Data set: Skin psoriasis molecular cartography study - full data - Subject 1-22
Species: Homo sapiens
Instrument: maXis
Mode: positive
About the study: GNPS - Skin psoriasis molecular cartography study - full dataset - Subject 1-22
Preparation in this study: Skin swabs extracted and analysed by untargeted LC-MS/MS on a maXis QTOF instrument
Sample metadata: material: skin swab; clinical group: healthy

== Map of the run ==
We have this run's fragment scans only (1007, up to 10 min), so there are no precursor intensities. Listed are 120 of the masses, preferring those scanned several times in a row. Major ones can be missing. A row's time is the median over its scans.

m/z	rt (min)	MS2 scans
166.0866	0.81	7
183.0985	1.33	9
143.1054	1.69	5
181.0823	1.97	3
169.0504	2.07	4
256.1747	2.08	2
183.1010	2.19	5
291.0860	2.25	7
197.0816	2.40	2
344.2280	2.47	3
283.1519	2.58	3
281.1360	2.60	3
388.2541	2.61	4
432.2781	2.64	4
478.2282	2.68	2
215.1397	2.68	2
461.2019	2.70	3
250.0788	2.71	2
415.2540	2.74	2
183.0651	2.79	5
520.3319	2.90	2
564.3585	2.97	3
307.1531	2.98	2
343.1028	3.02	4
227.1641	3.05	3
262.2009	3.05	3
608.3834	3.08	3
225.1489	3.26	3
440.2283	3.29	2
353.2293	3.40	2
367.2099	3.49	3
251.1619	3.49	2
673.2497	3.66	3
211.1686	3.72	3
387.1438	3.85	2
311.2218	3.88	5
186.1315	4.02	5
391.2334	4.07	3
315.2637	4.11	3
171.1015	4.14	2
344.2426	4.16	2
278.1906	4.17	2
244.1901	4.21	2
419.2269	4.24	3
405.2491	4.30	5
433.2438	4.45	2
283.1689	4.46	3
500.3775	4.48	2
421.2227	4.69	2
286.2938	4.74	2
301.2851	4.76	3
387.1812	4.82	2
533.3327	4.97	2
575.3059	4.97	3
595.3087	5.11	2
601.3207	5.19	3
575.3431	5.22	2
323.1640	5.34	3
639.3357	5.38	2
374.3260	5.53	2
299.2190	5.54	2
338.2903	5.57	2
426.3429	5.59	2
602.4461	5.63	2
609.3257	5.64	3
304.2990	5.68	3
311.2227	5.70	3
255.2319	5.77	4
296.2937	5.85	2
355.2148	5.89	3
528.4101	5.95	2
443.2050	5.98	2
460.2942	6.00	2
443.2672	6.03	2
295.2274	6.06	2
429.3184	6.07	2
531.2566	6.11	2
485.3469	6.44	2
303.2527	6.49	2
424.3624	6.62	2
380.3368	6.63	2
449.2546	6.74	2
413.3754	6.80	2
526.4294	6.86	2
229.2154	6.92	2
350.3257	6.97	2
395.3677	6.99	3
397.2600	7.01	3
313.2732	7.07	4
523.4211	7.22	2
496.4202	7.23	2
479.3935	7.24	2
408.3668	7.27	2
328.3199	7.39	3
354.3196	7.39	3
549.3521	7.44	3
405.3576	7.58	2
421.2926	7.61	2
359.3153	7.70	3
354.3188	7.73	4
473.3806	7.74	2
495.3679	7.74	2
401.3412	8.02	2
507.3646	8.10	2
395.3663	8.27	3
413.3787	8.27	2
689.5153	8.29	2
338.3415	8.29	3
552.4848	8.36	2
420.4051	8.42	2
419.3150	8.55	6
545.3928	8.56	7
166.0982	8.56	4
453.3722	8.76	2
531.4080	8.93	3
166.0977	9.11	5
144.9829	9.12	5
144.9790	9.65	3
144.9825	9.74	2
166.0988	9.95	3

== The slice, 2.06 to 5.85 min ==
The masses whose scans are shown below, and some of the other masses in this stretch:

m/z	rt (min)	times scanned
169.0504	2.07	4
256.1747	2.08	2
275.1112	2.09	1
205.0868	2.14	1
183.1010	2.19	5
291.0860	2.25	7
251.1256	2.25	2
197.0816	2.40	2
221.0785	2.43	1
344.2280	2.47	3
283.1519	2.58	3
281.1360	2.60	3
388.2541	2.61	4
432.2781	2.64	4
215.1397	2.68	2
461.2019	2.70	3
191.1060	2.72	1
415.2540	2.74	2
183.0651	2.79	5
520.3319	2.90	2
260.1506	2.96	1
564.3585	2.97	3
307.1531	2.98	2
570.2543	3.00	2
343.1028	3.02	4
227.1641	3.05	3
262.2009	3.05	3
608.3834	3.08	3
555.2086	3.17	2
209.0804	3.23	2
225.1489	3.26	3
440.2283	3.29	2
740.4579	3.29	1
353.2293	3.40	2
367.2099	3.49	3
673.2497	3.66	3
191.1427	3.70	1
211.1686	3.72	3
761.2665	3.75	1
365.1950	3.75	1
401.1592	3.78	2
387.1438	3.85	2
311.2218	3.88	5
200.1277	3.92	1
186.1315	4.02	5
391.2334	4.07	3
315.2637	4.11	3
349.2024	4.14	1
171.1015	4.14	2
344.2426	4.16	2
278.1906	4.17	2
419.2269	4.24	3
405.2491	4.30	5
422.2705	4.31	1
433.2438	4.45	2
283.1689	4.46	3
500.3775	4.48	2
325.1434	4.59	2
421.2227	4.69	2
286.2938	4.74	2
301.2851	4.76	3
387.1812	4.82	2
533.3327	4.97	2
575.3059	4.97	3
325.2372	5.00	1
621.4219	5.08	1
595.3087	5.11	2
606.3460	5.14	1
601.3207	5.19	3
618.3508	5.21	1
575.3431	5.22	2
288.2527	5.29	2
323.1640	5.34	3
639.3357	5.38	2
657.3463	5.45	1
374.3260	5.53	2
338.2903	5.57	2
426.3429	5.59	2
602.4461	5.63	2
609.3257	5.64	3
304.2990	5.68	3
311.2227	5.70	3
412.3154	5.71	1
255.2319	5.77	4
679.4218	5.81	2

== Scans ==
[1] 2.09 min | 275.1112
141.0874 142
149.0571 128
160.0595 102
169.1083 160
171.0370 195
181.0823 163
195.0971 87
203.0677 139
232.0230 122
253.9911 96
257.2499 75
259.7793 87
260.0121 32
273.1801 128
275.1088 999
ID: Candidate ion formulas, none certain: C11H14F3N4O+ 0.09. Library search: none.

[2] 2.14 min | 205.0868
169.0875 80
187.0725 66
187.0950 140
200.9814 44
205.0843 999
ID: Best ion formula, uncertain: C12H13O3+. This ion alone may not settle the call.

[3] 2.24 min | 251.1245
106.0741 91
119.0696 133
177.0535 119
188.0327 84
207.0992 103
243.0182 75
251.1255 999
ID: Best ion formula, uncertain: C12H20NaO4+.
Peak assignments:
- 251.1255 = C12H20NaO4+ precursor
- 207.0992 = C10H16NaO3+ loss of C2H4O
- 119.0696 = C5H11O3+ loss of C7H9NaO

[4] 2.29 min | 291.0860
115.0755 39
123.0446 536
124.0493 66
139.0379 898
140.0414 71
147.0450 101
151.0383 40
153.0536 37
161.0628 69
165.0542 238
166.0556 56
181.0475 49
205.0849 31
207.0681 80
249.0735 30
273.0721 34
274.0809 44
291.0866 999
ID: [M+H]+ of epicatechin (C15H14O6); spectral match. Oc1cc(O)c2c(c1)OC(c1ccc(O)c(O)c1)C(O)C2 Could also be 3`,4,4`,5,7-Pentahydroxyflavan (Oc1cc(O)c2c(c1)OC(c1ccc(O)c(O)c1)CC2O).
Peak assignments:
- 291.0866 = C15H15O6+ precursor
- 249.0735 = C13H13O5+ loss of C2H2O
- 165.0542 = C9H9O3+ loss of C6H6O3
- 153.0536 = C8H9O3+ loss of C7H6O3
- 151.0383 = C8H7O3+ loss of C7H8O3
- 147.0450 = C9H7O2+ loss of C6H8O4
- 139.0379 = C7H7O3+ loss of C8H8O3
- 123.0446 = C7H7O2+ loss of C8H8O4

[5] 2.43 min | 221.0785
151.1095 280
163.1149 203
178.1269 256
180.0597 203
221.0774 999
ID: Best ion formula, uncertain: C10H14NaO4+.

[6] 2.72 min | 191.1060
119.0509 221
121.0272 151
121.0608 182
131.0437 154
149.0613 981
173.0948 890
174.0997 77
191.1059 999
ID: The ion is C12H15O2+. This scan alone may not settle the call.

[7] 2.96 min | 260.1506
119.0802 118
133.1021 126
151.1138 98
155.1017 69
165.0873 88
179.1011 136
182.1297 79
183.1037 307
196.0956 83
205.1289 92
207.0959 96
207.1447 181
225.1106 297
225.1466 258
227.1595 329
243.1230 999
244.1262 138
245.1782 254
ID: Best ion formula, uncertain: C12H22NO5+. This scan alone may not settle the call.

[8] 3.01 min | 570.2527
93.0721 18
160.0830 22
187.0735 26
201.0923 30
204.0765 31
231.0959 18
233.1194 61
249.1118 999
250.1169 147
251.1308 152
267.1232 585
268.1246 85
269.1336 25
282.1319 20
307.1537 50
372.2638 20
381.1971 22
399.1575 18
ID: C27H40NO12+; most likely C27H36O12 as [M+NH4]+. No structure assigned.
Peak assignments:
- 307.1537 = C17H23O5+
- 267.1232 = C14H19O5+
- 251.1308 = C17H17NO+•
- 249.1118 = C14H17O4+

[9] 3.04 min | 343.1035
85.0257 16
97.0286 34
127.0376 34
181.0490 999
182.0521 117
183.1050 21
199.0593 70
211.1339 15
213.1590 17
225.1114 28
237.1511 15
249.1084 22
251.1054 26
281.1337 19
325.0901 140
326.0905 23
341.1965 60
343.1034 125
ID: The ion is C15H19O9+.
Peak assignments:
- 343.1034 = C15H19O9+ precursor
- 325.0901 = C15H17O8+ loss of H2O
- 199.0593 = C9H11O5+ loss of C6H8O4
- 181.0490 = C9H9O4+ loss of C6H10O5

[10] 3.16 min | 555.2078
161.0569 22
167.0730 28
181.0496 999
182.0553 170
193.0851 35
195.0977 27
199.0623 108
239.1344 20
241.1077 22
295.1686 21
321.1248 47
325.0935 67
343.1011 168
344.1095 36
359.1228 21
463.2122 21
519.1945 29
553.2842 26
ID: C26H35O13+; most likely C26H34O13 as [M+H]+. No structure assigned. Class: Tannins.
Peak assignments:
- 343.1011 = C15H19O9+
- 325.0935 = C15H17O8+
- 181.0496 = C9H9O4+

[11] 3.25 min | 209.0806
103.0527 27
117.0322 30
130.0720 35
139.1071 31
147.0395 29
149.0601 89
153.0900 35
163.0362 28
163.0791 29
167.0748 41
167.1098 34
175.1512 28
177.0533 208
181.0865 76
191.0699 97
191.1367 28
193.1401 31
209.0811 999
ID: The ion is C11H13O4+.
Peak assignments:
- 209.0811 = C11H13O4+ precursor
- 191.0699 = C11H11O3+ loss of H2O
- 181.0865 = C10H13O3+ loss of CO
- 177.0533 = C10H9O3+ loss of CH4O
- 153.0900 = C9H13O2+ loss of C2O2
- 149.0601 = C9H9O2+ loss of C2H4O2
- 117.0322 = C8H5O+ loss of C3H8O3
Structure candidates for C11H12O4 [M+H]+, most likely first:
- Sinapaldehyde, COc1cc(C=CC=O)cc(OC)c1O (0.07)
- COC(=O)C1=CC2OC1(C)C1(CC1)C2=O (0.06)
- other (0.87)

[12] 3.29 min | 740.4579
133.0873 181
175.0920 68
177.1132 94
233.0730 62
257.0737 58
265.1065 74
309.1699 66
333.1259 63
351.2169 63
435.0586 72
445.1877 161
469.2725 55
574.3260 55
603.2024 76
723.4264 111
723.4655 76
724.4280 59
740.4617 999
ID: Best ion formula, uncertain: C32H70NO17+. This scan alone may not settle the call.

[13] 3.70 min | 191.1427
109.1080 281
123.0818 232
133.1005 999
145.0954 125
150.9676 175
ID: C13H19O+; most likely C13H18O as [M+H]+. No structure assigned.
Peak assignments:
- 133.1005 = C10H13+ loss of C3H6O
Structure candidates for C13H18O [M+H]+, most likely first:
- 3-(4-Isopropylphenyl)isobutyraldehyde, CC(C=O)Cc1ccc(C(C)C)cc1 (0.42)
- other (0.58)

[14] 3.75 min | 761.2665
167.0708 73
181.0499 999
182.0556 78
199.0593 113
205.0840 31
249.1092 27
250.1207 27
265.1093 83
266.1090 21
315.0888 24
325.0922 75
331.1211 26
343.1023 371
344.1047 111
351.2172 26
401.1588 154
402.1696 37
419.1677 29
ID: The ion is C37H45O17+.
Peak assignments:
- 401.1588 = C22H25O7+
- 343.1023 = C15H19O9+
- 325.0922 = C15H17O8+
- 199.0593 = C9H11O5+
- 181.0499 = C9H9O4+
- 167.0708 = C9H11O3+

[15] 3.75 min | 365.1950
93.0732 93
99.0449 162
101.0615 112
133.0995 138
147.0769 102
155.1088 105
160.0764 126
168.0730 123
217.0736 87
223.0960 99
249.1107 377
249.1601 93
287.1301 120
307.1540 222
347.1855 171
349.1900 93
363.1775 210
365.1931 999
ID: Best ion formula, uncertain: C20H29O6+.

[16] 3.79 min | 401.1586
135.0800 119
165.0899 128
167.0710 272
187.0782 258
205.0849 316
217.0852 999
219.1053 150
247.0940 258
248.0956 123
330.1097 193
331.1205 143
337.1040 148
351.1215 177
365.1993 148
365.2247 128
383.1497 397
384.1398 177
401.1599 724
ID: The ion is C22H25O7+.
Peak assignments:
- 401.1599 = C22H25O7+ precursor
- 383.1497 = C22H23O6+ loss of H2O
- 351.1215 = C21H19O5+
- 330.1097 = C18H18O6+•
- 217.0852 = C13H13O3+ loss of C9H12O4
- 205.0849 = C12H13O3+ loss of C10H12O4
- 167.0710 = C9H11O3+
- 165.0899 = C10H13O2+
- 135.0800 = C9H11O+

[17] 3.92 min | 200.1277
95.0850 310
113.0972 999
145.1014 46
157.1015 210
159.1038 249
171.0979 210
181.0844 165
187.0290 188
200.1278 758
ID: The ion is C10H18NO3+.
Peak assignments:
- 200.1278 = C10H18NO3+ precursor
- 113.0972 = C7H13O+ loss of C3H5NO2
- 95.0850 = C7H11+ loss of C3H7NO3

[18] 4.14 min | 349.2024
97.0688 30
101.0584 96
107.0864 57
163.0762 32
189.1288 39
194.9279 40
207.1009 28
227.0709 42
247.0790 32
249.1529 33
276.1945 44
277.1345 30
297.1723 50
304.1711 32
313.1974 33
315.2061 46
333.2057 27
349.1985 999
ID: Best ion formula, uncertain: C20H29O5+. This scan alone may not settle the call.

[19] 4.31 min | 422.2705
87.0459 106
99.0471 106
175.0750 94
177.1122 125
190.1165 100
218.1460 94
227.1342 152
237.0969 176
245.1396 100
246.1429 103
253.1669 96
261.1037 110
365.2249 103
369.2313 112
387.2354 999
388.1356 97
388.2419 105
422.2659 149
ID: Best ion formula, uncertain: C21H38F2NO5+. This scan alone may not settle the call.
Peak assignments:
- 422.2659 = C21H38F2NO5+ precursor
- 388.2419 = C21H34F2O4+•
- 387.2354 = C21H33F2O4+ loss of H2O + NH3
- 245.1396 = C12H21O5+ loss of C9H17F2N
Structure candidates for C21H34F2O5 [M+NH4]+, most likely first:
- cobiprostone, CCC(C)CC(F)(F)C1(O)CCC2C(CC(=O)C2CCCCCCC(=O)O)O1 (0.31)
- other (0.69)

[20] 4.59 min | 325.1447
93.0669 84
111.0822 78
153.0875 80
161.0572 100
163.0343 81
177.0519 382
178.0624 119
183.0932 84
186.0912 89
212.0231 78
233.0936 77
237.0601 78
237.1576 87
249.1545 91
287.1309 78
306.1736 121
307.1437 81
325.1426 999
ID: Best ion formula, uncertain: C20H21O4+. This scan alone may not settle the call.

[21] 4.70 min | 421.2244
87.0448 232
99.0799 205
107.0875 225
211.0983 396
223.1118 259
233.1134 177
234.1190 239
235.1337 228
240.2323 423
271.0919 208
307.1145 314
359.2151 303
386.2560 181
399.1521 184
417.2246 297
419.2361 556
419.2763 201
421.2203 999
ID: Small ions: 87.0448 C4H7O2+. Formula: undetermined. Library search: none.

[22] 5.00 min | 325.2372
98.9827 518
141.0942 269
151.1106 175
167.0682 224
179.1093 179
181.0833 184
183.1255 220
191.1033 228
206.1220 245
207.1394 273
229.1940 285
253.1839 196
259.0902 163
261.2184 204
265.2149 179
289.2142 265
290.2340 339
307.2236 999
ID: C19H33O4+; most likely C19H32O4 as [M+H]+. No structure assigned. Much of the strong signal is not assigned to this ion.

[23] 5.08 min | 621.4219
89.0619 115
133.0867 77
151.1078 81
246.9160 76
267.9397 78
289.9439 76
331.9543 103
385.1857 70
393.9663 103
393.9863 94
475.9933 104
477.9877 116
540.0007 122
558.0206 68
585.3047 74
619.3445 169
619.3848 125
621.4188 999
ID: Best ion formula, uncertain: C30H62NaO11+. This ion alone may not settle the call.

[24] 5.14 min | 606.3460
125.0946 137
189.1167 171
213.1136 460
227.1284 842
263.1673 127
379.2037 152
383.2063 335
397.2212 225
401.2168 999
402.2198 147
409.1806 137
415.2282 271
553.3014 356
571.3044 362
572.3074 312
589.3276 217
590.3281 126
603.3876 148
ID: The ion is C29H52NO12+.
Peak assignments:
- 590.3281 = C29H50O12+•
- 572.3074 = C28H46NO11+
- 553.3014 = C29H45O10+ loss of 2 H2O + NH3
- 401.2168 = C20H33O8+
- 397.2212 = C21H33O7+
- 383.2063 = C20H31O7+
- 263.1673 = C19H21N+•
- 227.1284 = C12H19O4+
- 213.1136 = C11H17O4+

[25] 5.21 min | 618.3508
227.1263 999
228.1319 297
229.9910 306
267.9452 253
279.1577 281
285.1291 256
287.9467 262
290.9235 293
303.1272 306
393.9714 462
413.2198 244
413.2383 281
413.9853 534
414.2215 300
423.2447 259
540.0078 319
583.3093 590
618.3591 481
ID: Formula: undetermined. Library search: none.

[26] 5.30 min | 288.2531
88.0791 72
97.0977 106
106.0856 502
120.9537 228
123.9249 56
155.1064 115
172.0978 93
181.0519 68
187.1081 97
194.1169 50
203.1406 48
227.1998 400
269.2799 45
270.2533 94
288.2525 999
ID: [M+H]+ of C16H33NO3: Lauryl diethanolamide, CCCCCCCCCCCC(=O)N(CCO)CCO, or an isomer much like it.
Peak assignments:
- 288.2525 = C16H34NO3+ precursor
- 227.1998 = C14H27O2+ loss of C2H7NO
- 155.1064 = C9H15O2+
- 106.0856 = C4H12NO2+ loss of C12H22O
Structure candidates for C16H33NO3 [M+H]+, most likely first:
- Lauryl diethanolamide, CCCCCCCCCCCC(=O)N(CCO)CCO (0.43)
- other (0.57)

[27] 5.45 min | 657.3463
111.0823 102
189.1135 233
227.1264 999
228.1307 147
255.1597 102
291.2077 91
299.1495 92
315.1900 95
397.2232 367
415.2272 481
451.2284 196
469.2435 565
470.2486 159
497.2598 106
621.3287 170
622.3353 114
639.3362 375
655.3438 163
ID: Mass differences fit H2O to 639.3362, 2 H2O to 621.3287. Formula: undetermined. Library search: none.

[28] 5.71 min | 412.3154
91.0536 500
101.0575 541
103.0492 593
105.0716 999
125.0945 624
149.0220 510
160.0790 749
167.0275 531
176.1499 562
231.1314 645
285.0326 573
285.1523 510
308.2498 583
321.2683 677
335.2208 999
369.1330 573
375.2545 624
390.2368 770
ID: Small ions: 103.0492 C3H7N2O2+, 91.0536 C7H7+. Formula: undetermined. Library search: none.

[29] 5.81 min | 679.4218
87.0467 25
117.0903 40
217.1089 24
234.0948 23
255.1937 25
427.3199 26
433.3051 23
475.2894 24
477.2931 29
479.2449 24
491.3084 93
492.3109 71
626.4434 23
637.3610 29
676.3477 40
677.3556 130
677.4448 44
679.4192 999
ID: Formula: undetermined. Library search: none.

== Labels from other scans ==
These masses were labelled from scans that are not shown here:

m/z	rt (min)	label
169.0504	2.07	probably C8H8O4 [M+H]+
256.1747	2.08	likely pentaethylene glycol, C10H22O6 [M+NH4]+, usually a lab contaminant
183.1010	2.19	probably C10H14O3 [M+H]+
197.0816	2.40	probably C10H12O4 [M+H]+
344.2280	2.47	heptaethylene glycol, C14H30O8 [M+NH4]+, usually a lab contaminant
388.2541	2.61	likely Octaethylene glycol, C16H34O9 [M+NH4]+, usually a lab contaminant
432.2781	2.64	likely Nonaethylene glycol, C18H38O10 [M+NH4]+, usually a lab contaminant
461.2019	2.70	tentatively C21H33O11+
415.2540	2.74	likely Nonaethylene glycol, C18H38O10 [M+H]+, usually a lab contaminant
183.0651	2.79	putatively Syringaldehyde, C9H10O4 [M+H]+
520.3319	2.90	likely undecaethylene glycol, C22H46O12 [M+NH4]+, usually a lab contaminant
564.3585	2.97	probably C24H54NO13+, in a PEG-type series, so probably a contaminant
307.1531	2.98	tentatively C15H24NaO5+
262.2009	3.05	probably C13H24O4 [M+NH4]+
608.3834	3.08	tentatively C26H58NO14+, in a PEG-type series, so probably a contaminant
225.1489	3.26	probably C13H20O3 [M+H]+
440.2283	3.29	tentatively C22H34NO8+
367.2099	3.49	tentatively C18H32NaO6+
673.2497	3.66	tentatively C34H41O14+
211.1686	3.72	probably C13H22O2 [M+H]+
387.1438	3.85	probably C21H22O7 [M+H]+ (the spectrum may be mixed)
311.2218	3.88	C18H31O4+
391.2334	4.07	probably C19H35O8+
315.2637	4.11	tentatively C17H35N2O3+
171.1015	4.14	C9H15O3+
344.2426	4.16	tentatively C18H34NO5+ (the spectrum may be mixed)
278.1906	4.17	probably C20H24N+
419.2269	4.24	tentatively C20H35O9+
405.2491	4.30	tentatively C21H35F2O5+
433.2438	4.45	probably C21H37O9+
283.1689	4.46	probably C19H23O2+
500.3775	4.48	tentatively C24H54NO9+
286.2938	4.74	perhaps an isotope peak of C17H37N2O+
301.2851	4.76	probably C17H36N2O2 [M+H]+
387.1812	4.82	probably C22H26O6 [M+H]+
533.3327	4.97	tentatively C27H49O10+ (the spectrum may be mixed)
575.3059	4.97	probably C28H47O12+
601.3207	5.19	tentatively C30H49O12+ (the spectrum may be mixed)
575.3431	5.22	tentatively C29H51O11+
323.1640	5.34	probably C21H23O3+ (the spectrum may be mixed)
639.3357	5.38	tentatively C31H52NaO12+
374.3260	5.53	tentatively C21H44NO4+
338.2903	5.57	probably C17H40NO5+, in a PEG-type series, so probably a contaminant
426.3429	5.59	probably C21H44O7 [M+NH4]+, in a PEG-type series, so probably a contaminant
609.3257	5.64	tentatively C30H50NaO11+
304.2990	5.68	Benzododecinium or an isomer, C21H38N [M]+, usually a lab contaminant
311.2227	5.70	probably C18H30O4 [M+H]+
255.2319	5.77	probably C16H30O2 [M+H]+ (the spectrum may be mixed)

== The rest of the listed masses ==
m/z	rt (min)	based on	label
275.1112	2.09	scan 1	unlabelled
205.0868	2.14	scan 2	tentatively C12H13O3+
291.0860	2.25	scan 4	putatively epicatechin or an isomer, C15H14O6 [M+H]+
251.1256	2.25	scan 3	tentatively C12H20NaO4+
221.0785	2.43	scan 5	tentatively C10H14NaO4+
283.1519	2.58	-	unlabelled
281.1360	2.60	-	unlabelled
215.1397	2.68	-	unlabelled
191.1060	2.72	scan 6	probably C12H15O2+
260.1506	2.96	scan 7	tentatively C12H22NO5+
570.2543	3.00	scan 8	probably C27H36O12 [M+NH4]+
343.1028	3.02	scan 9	C15H19O9+
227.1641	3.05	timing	probably [M+H-H2O]+ of the molecule that gives 262.2009 (C13H24O4)
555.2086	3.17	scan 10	probably C26H34O13 [M+H]+
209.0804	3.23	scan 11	C11H13O4+
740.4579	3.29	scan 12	tentatively C32H70NO17+
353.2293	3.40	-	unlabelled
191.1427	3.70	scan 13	probably C13H18O [M+H]+
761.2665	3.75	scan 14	C37H45O17+
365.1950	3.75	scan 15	tentatively C20H29O6+
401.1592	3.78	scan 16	C22H25O7+
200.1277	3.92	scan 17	C10H18NO3+
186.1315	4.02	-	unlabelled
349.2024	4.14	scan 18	tentatively C20H29O5+
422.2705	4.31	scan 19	tentatively C21H38F2NO5+
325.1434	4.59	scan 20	tentatively C20H21O4+
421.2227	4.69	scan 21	unlabelled
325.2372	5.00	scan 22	probably C19H32O4 [M+H]+ (the spectrum may be mixed)
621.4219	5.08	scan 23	tentatively C30H62NaO11+
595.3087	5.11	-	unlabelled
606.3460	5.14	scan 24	C29H52NO12+
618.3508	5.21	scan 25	unlabelled
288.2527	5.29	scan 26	Lauryl diethanolamide or an isomer, C16H33NO3 [M+H]+, usually a lab contaminant
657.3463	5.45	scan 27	unlabelled
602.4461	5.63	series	probably an ethoxylated polymer, in a series 44.026 Da apart in neutral mass
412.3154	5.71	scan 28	unlabelled
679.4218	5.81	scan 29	unlabelled

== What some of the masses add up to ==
- At 3.05 min, 2 masses probably come from one molecule, C13H24O4: 262.2009 [M+NH4]+ and 227.1641 [M+H-H2O]+.